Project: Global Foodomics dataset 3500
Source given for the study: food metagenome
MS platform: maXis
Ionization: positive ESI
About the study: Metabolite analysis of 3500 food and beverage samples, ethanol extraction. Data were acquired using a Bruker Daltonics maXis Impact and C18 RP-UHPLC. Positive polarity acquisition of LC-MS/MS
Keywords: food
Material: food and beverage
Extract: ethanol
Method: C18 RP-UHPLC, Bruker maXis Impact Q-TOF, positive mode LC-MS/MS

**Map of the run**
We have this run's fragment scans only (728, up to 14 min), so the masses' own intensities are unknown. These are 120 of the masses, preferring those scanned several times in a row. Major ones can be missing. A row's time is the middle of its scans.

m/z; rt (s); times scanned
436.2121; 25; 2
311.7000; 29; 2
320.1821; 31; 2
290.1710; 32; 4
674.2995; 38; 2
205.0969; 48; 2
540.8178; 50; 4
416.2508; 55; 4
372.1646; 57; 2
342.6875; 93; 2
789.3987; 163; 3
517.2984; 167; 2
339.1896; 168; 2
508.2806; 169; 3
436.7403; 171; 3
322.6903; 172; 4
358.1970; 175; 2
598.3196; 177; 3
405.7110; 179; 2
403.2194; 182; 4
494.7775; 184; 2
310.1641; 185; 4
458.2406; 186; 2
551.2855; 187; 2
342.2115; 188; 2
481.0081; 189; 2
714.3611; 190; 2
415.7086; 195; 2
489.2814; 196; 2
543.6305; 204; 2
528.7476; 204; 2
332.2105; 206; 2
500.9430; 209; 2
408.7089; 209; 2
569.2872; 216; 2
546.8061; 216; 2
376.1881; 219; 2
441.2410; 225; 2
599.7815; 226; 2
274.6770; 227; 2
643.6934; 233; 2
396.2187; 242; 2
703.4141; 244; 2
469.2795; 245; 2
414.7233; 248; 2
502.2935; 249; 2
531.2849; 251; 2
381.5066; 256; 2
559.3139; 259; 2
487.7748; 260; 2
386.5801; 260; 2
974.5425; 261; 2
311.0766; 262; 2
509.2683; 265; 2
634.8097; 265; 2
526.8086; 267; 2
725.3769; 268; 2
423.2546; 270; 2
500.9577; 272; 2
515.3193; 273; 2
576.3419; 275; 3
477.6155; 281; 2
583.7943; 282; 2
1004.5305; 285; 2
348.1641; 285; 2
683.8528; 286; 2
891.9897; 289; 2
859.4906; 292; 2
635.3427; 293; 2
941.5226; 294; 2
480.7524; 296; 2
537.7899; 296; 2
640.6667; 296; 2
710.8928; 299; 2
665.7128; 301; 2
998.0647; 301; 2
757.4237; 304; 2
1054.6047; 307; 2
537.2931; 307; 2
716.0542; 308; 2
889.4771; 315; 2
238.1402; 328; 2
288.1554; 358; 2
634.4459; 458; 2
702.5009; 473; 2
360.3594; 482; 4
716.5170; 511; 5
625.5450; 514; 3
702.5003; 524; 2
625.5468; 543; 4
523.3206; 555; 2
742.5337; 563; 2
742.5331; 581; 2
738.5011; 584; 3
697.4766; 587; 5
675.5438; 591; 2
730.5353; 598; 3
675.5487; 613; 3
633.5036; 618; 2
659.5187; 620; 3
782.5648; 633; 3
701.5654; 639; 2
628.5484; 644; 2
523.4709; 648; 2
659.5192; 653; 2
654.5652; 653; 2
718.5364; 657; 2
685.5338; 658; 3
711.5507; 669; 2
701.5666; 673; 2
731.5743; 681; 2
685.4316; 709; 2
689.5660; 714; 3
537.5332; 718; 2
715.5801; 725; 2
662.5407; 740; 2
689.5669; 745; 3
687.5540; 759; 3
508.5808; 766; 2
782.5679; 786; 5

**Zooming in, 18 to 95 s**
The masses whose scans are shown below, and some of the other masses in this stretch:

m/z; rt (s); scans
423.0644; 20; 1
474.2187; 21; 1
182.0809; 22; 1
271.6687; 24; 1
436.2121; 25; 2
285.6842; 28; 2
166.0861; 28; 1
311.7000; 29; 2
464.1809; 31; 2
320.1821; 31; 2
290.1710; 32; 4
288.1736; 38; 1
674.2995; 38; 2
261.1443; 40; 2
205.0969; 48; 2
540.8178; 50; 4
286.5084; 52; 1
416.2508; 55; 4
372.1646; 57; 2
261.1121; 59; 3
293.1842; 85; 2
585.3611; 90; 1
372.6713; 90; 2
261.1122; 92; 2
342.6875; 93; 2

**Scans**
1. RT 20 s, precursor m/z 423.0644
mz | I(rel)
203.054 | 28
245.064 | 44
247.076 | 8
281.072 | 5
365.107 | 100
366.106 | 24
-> Tentative formulas, best first: C14H21ClNaO11+, score 0.11.

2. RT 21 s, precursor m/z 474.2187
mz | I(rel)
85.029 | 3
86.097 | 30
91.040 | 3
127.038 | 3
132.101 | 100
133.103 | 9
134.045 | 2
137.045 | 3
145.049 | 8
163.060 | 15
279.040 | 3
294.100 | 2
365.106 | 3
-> Likely formula C19H31N5O9 ([M+H]+, ion C19H32N5O9+). Estimated probability 0.88. Class: Polypeptides. A better scan would help confirm this.
Candidates for C19H31N5O9 [M+H]+, with the chance of each:
- CC(C)C(N)C(=O)NC(CC(=O)O)C(=O)NCC(=O)N1CCCC1C(=O)NC(CO)C(=O)O (in silico) 0.14
- something else 0.86
Assigned peaks:
- 86.097: C5H12N+
- 132.101: C6H14NO2+

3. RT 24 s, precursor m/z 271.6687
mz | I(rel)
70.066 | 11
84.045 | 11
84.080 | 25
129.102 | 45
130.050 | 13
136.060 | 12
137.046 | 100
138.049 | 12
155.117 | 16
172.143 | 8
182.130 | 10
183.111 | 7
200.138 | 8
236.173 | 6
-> Fragments with one fitting formula: 70.066 C4H8N+.

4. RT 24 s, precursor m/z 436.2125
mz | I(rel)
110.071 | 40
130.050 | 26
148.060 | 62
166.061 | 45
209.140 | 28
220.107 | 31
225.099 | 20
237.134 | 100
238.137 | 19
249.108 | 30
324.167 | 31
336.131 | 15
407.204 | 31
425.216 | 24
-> No confident match or formula.

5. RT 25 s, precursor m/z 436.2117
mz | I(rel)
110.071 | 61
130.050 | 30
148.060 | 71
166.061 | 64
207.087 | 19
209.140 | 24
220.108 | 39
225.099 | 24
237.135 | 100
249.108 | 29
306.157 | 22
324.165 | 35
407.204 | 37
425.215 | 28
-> No confident match or formula.

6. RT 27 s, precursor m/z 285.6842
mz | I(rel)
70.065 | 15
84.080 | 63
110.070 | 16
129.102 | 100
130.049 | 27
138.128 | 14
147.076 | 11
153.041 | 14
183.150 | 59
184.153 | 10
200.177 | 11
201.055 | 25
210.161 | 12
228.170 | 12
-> Fragments with one fitting formula: 84.080 C5H10N+, 70.065 C4H8N+. Often a marker: 84.080 (lysine or pipecolate immonium); isomers are possible.

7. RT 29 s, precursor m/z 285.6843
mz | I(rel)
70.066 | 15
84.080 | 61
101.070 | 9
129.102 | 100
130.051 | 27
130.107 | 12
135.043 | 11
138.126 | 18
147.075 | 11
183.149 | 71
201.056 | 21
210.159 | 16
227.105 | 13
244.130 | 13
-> Fragments with one fitting formula: 84.080 C5H10N+, 70.066 C4H8N+. Often a marker: 84.080 (lysine or pipecolate immonium), 70.066 (proline immonium); isomers are possible.

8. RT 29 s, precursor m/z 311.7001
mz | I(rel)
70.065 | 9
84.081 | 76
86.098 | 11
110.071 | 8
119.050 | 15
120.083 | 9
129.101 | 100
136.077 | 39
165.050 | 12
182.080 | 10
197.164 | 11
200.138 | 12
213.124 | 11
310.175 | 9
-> Fragments with one fitting formula: 86.098 C5H12N+, 84.081 C5H10N+, 70.065 C4H8N+. Often a marker: 84.081 (lysine or pipecolate immonium); isomers are possible.

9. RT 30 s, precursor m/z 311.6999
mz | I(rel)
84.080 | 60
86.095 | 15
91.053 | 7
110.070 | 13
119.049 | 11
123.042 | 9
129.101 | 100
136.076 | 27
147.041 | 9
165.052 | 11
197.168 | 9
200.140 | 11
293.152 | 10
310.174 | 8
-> Fragments with one fitting formula: 86.095 C5H12N+, 84.080 C5H10N+. Often a marker: 86.095 (leucine or isoleucine immonium), 84.080 (lysine or pipecolate immonium); isomers are possible.

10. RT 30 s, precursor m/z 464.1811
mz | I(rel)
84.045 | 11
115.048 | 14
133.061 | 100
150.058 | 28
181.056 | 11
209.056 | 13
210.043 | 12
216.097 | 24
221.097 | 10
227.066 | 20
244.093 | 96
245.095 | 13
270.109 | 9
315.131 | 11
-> Fragments with one fitting formula: 115.048 C4H7N2O2+, 84.045 C4H6NO+.

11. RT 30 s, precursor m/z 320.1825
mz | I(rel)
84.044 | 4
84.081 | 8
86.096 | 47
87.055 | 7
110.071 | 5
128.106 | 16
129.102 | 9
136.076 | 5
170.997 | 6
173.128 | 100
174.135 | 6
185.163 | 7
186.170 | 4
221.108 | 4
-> Likely formula C13H25N3O6 ([M+H]+, ion C13H26N3O6+). Estimated probability 0.97.
Candidates for C13H25N3O6 [M+H]+, with the chance of each:
- Ser-Ile-Thr, CCC(C)C(NC(=O)C(N)CO)C(=O)NC(C(=O)O)C(C)O 0.26
- Ser-Leu-Thr, CC(C)CC(NC(=O)C(N)CO)C(=O)NC(C(=O)O)C(C)O 0.11
- something else 0.63
Assigned peaks:
- 84.081: C5H10N+
- 86.096: C5H12N+
- 87.055: C3H7N2O+
- 110.071: C5H8N3+
- 128.106: C7H14NO+
- 129.102: C6H13N2O+
- 136.076: C8H10NO+
- 173.128: C8H17N2O2+
- 185.163: C10H21N2O+

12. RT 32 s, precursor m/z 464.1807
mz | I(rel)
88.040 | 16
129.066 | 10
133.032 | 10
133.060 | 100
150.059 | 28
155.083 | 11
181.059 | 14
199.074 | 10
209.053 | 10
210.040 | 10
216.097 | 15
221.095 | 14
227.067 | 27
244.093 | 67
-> Fragments with one fitting formula: 88.040 C3H6NO2+.

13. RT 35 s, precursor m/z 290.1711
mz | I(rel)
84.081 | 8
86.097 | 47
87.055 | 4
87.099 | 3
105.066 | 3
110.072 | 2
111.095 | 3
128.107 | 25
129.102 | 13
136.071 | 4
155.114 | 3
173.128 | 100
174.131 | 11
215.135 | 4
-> Likely formula C12H23N3O5 ([M+H]+, ion C12H24N3O5+). Estimated probability 0.99.
Candidates for C12H23N3O5 [M+H]+, with the chance of each:
- Ser-Leu-Ala, CC(C)CC(NC(=O)C(N)CO)C(=O)NC(C)C(=O)O 0.09
- Ser-Ile-Ala, CCC(C)C(NC(=O)C(N)CO)C(=O)NC(C)C(=O)O 0.07
- something else 0.84
Assigned peaks:
- 84.081: C5H10N+
- 86.097: C5H12N+
- 128.107: C7H14NO+
- 129.102: C6H13N2O+
- 136.071: C3H10N3O3+
- 173.128: C8H17N2O2+

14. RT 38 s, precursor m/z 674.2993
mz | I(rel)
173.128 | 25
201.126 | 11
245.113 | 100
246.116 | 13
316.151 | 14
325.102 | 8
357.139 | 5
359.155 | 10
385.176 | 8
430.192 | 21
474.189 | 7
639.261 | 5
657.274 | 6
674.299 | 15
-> Tentative formulas, best first: C26H48N3O17+, score 0.24.

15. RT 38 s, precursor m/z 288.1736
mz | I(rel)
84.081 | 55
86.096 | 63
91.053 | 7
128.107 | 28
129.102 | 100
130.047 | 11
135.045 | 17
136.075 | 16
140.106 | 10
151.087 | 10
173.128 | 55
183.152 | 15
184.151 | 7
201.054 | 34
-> Fragments with one fitting formula: 86.096 C5H12N+, 84.081 C5H10N+. Often a marker: 86.096 (leucine or isoleucine immonium), 84.081 (lysine or pipecolate immonium); isomers are possible.

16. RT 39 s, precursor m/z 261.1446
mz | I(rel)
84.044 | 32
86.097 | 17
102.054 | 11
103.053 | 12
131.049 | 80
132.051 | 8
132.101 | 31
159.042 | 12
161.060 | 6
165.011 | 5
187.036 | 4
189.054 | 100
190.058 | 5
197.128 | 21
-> Likely formula C11H20N2O5 ([M+H]+, ion C11H21N2O5+). Estimated probability 0.97. Class: Carboxylic acids and derivatives.
Candidates for C11H20N2O5 [M+H]+, with the chance of each:
- gamma-Glutamylleucine, CC(C)CC(NC(=O)CCC(N)C(=O)O)C(=O)O 0.08
- gamma-Glu-Ile, CCC(C)C(NC(=O)CCC(N)C(=O)O)C(=O)O 0.07
- 2-[[(4S)-4-amino-4-carboxybutanoyl]amino]hexanoic acid, CCCCC(NC(=O)CCC(N)C(=O)O)C(=O)O 0.04
- something else 0.81
Assigned peaks:
- 84.044: C4H6NO+
- 86.097: C5H12N+
- 102.054: C4H8NO2+
- 103.053: C8H7+
- 131.049: C9H7O+
- 132.101: C6H14NO2+
- 161.060: C10H9O2+
- 197.128: C10H17N2O2+ (CH2O2 + H2O lost)

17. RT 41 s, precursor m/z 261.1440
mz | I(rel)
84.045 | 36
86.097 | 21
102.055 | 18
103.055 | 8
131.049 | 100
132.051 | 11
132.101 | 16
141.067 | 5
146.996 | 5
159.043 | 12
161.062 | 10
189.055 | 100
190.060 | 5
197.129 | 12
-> Likely formula C11H20N2O5 ([M+H]+, ion C11H21N2O5+). Estimated probability 0.98. Class: Carboxylic acids and derivatives.
Candidates for C11H20N2O5 [M+H]+, with the chance of each:
- gamma-Glutamylleucine, CC(C)CC(NC(=O)CCC(N)C(=O)O)C(=O)O 0.08
- gamma-Glu-Ile, CCC(C)C(NC(=O)CCC(N)C(=O)O)C(=O)O 0.07
- 2-[[(4S)-4-amino-4-carboxybutanoyl]amino]hexanoic acid, CCCCC(NC(=O)CCC(N)C(=O)O)C(=O)O 0.04
- something else 0.81
Assigned peaks:
- 84.045: C4H6NO+
- 86.097: C5H12N+
- 102.055: C4H8NO2+
- 131.049: C9H7O+
- 132.101: C6H14NO2+
- 197.129: C10H17N2O2+ (CH2O2 + H2O lost)

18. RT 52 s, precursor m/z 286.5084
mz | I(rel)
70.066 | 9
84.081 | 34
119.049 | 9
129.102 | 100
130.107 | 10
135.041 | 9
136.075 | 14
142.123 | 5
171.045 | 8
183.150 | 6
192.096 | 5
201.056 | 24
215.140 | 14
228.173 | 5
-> Fragments with one fitting formula: 84.081 C5H10N+, 70.066 C4H8N+. Often a marker: 84.081 (lysine or pipecolate immonium); isomers are possible.

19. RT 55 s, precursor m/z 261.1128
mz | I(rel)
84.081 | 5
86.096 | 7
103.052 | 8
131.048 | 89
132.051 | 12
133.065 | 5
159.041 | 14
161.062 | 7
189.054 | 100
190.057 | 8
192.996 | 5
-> Likely formula C15H16O4 ([M+H]+, ion C15H17O4+). Estimated probability 0.74. Class: Coumarins and derivatives.
Candidates, with the chance of each:
- Meranzin, COc1ccc2ccc(=O)oc2c1CC(O)C(C)(C)O as [M+H-H2O]+ 0.13
- Isomeranzin, COc1ccc2ccc(=O)oc2c1CC(=O)C(C)C as [M+H]+ 0.09
- Meranzin, COc1ccc2ccc(=O)oc2c1CC1OC1(C)C as [M+H]+ 0.08
- something else 0.70
Assigned peaks:
- 103.052: C8H7+
- 131.048: C9H7O+
- 133.065: C9H9O+
- 189.054: C11H9O3+ (C4H8O lost)

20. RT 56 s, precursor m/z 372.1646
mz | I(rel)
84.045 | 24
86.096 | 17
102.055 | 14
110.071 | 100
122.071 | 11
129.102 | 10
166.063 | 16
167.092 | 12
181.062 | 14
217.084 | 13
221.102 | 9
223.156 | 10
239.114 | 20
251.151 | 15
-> Fragments with one fitting formula: 102.055 C4H8NO2+, 86.096 C5H12N+, 84.045 C4H6NO+. Often a marker: 86.096 (leucine or isoleucine immonium), 84.045 (glutamate or glutamine fragment); isomers are possible.

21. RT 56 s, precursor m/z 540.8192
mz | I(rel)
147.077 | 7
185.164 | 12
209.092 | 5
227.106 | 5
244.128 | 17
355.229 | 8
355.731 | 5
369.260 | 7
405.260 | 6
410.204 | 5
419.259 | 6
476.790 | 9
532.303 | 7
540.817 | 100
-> No confident match or formula.

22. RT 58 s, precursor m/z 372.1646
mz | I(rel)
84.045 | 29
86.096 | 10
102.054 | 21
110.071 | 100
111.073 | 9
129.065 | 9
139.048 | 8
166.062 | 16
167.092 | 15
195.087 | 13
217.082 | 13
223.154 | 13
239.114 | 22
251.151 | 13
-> Fragments with one fitting formula: 102.054 C4H8NO2+, 86.096 C5H12N+, 84.045 C4H6NO+. Often a marker: 84.045 (glutamate or glutamine fragment); isomers are possible.

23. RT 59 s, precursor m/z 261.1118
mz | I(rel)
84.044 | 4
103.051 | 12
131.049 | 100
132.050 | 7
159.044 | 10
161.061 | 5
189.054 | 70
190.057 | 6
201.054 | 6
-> Likely formula C15H16O4 ([M+H]+, ion C15H17O4+). Estimated probability 0.74. Class: Coumarins and derivatives.
Candidates, with the chance of each:
- Meranzin, COc1ccc2ccc(=O)oc2c1CC(O)C(C)(C)O as [M+H-H2O]+ 0.13
- Isomeranzin, COc1ccc2ccc(=O)oc2c1CC(=O)C(C)C as [M+H]+ 0.09
- Meranzin, COc1ccc2ccc(=O)oc2c1CC1OC1(C)C as [M+H]+ 0.08
- something else 0.70
Assigned peaks:
- 131.049: C9H7O+
- 159.044: C10H7O2+
- 161.061: C10H9O2+
- 189.054: C11H9O3+ (C4H8O lost)
- 201.054: C12H9O3+ (C3H8O lost)

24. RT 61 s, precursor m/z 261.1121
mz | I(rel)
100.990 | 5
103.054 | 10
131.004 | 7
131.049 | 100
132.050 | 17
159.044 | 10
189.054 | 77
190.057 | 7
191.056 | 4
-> Likely formula C15H16O4 ([M+H]+, ion C15H17O4+). Estimated probability 0.73. Class: Coumarins and derivatives.
Candidates, with the chance of each:
- Meranzin, COc1ccc2ccc(=O)oc2c1CC(O)C(C)(C)O as [M+H-H2O]+ 0.13
- Isomeranzin, COc1ccc2ccc(=O)oc2c1CC(=O)C(C)C as [M+H]+ 0.09
- Meranzin, COc1ccc2ccc(=O)oc2c1CC1OC1(C)C as [M+H]+ 0.08
- something else 0.70
Assigned peaks:
- 103.054: C8H7+
- 131.049: C9H7O+
- 159.044: C10H7O2+
- 189.054: C11H9O3+ (C4H8O lost)

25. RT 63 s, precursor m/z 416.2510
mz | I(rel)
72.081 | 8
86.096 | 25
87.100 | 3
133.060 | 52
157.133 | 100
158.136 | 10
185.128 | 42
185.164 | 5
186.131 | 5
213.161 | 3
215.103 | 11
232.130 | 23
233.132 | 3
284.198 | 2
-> Likely formula C18H33N5O6 ([M+H]+, ion C18H34N5O6+). Estimated probability 1.00. Class: Polypeptides.
Candidates for C18H33N5O6 [M+H]+, with the chance of each:
- CC(C)CC(NC(=O)C(C)N)C(=O)NC(C(=O)NC(CC(N)=O)C(=O)O)C(C)C (in silico) 0.07
- CCC(C)C(NC(=O)C(C)N)C(=O)NC(C(=O)NC(CC(N)=O)C(=O)O)C(C)C (in silico) 0.04
- something else 0.89
Assigned peaks:
- 72.081: C4H10N+
- 86.096: C5H12N+
- 133.060: C4H9N2O3+
- 157.133: C8H17N2O+
- 185.128: C9H17N2O2+
- 185.164: C10H21N2O+
- 215.103: C9H15N2O4+
- 232.130: C9H18N3O4+

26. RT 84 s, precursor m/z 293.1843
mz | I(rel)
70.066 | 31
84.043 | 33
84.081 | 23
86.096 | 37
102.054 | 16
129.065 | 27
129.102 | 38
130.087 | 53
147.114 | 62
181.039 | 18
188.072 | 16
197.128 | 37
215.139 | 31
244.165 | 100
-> Losses from the precursor: C6H6 to 215.139. Fragments with one fitting formula: 102.054 C4H8NO2+, 86.096 C5H12N+, 84.081 C5H10N+, 70.066 C4H8N+. Often a marker: 86.096 (leucine or isoleucine immonium), 84.081 (lysine or pipecolate immonium), 70.066 (proline immonium); isomers are possible.

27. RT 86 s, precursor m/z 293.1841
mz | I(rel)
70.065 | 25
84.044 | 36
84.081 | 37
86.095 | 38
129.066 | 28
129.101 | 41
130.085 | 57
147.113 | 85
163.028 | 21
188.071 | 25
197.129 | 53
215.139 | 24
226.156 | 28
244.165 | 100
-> Losses from the precursor: C6H6 to 215.139. Fragments with one fitting formula: 86.095 C5H12N+, 84.081 C5H10N+, 70.065 C4H8N+. Often a marker: 86.095 (leucine or isoleucine immonium), 84.081 (lysine or pipecolate immonium), 70.065 (proline immonium); isomers are possible.

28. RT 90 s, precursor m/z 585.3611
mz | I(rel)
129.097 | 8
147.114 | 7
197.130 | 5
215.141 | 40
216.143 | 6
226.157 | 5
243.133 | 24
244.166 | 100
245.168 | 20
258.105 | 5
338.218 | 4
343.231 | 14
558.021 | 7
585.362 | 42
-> Tentatively CCC(C)C(NC(=O)C(N)CCC(=O)O)C(=O)NC(C(=O)N1CCCC1C(=O)NC(CCCCN)C(=O)O)C(C)C or a related isomer (C27H48N6O8, [M+H]+). Estimated probability 0.52. Class: Polypeptides.
Candidates for C27H48N6O8 [M+H]+, with the chance of each:
- CCC(C)C(NC(=O)C(N)CCC(=O)O)C(=O)NC(C(=O)N1CCCC1C(=O)NC(CCCCN)C(=O)O)C(C)C 0.21
- something else 0.79
Assigned peaks:
- 147.114: C6H15N2O2+
- 215.141: C15H19O+
- 585.362: precursor

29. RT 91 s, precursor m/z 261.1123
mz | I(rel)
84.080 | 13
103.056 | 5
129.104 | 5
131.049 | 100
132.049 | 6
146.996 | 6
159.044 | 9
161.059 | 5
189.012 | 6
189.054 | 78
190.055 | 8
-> Formula only (level 4): ion C15H17O4+; adduct uncertain.
Assigned peaks:
- 131.049: C9H7O+
- 159.044: C10H7O2+
- 161.059: C10H9O2+
- 189.054: C11H9O3+ (C4H8O lost)

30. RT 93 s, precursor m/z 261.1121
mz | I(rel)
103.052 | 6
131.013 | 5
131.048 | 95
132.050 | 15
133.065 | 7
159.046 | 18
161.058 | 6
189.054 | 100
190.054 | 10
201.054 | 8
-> Likely formula C15H16O4 ([M+H]+, ion C15H17O4+). Estimated probability 0.74. Class: Coumarins and derivatives.
Candidates, with the chance of each:
- Meranzin, COc1ccc2ccc(=O)oc2c1CC(O)C(C)(C)O as [M+H-H2O]+ 0.13
- Isomeranzin, COc1ccc2ccc(=O)oc2c1CC(=O)C(C)C as [M+H]+ 0.09
- Meranzin, COc1ccc2ccc(=O)oc2c1CC1OC1(C)C as [M+H]+ 0.08
- something else 0.70
Assigned peaks:
- 103.052: C8H7+
- 131.048: C9H7O+
- 133.065: C9H9O+
- 161.058: C10H9O2+
- 189.054: C11H9O3+ (C4H8O lost)
- 201.054: C12H9O3+ (C3H8O lost)

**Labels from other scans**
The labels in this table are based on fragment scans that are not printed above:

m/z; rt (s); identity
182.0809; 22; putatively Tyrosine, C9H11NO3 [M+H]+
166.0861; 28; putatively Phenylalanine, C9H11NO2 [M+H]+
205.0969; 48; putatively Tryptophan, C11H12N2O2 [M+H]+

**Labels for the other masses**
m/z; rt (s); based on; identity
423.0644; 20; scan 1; unlabelled
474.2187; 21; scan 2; probably C19H31N5O9 [M+H]+
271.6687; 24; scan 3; unlabelled
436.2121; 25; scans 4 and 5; unlabelled
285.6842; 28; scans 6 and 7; unlabelled
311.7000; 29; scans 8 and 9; unlabelled
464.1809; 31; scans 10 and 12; unlabelled
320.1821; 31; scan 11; probably C13H25N3O6 [M+H]+
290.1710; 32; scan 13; probably C12H23N3O5 [M+H]+
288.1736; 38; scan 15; unlabelled
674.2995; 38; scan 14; unlabelled
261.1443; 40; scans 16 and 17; probably C11H20N2O5 [M+H]+
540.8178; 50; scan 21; unlabelled
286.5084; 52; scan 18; unlabelled
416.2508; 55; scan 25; probably C18H33N5O6 [M+H]+
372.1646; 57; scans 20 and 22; unlabelled
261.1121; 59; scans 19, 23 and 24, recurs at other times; probably C15H16O4 [M+H]+ (perhaps background, or a peak's tail)
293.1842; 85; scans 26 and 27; unlabelled
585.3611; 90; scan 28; tentatively CCC(C)C(NC(=O)C(N)CCC(=O)O)C(=O)NC(C(=O)N1CCCC1C(=O)NC(CCCCN)C(=O)O)C(C)C or an isomer, C27H48N6O8 [M+H]+
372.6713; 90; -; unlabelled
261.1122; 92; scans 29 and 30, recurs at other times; probably C15H16O4 [M+H]+ (perhaps background, or a peak's tail)
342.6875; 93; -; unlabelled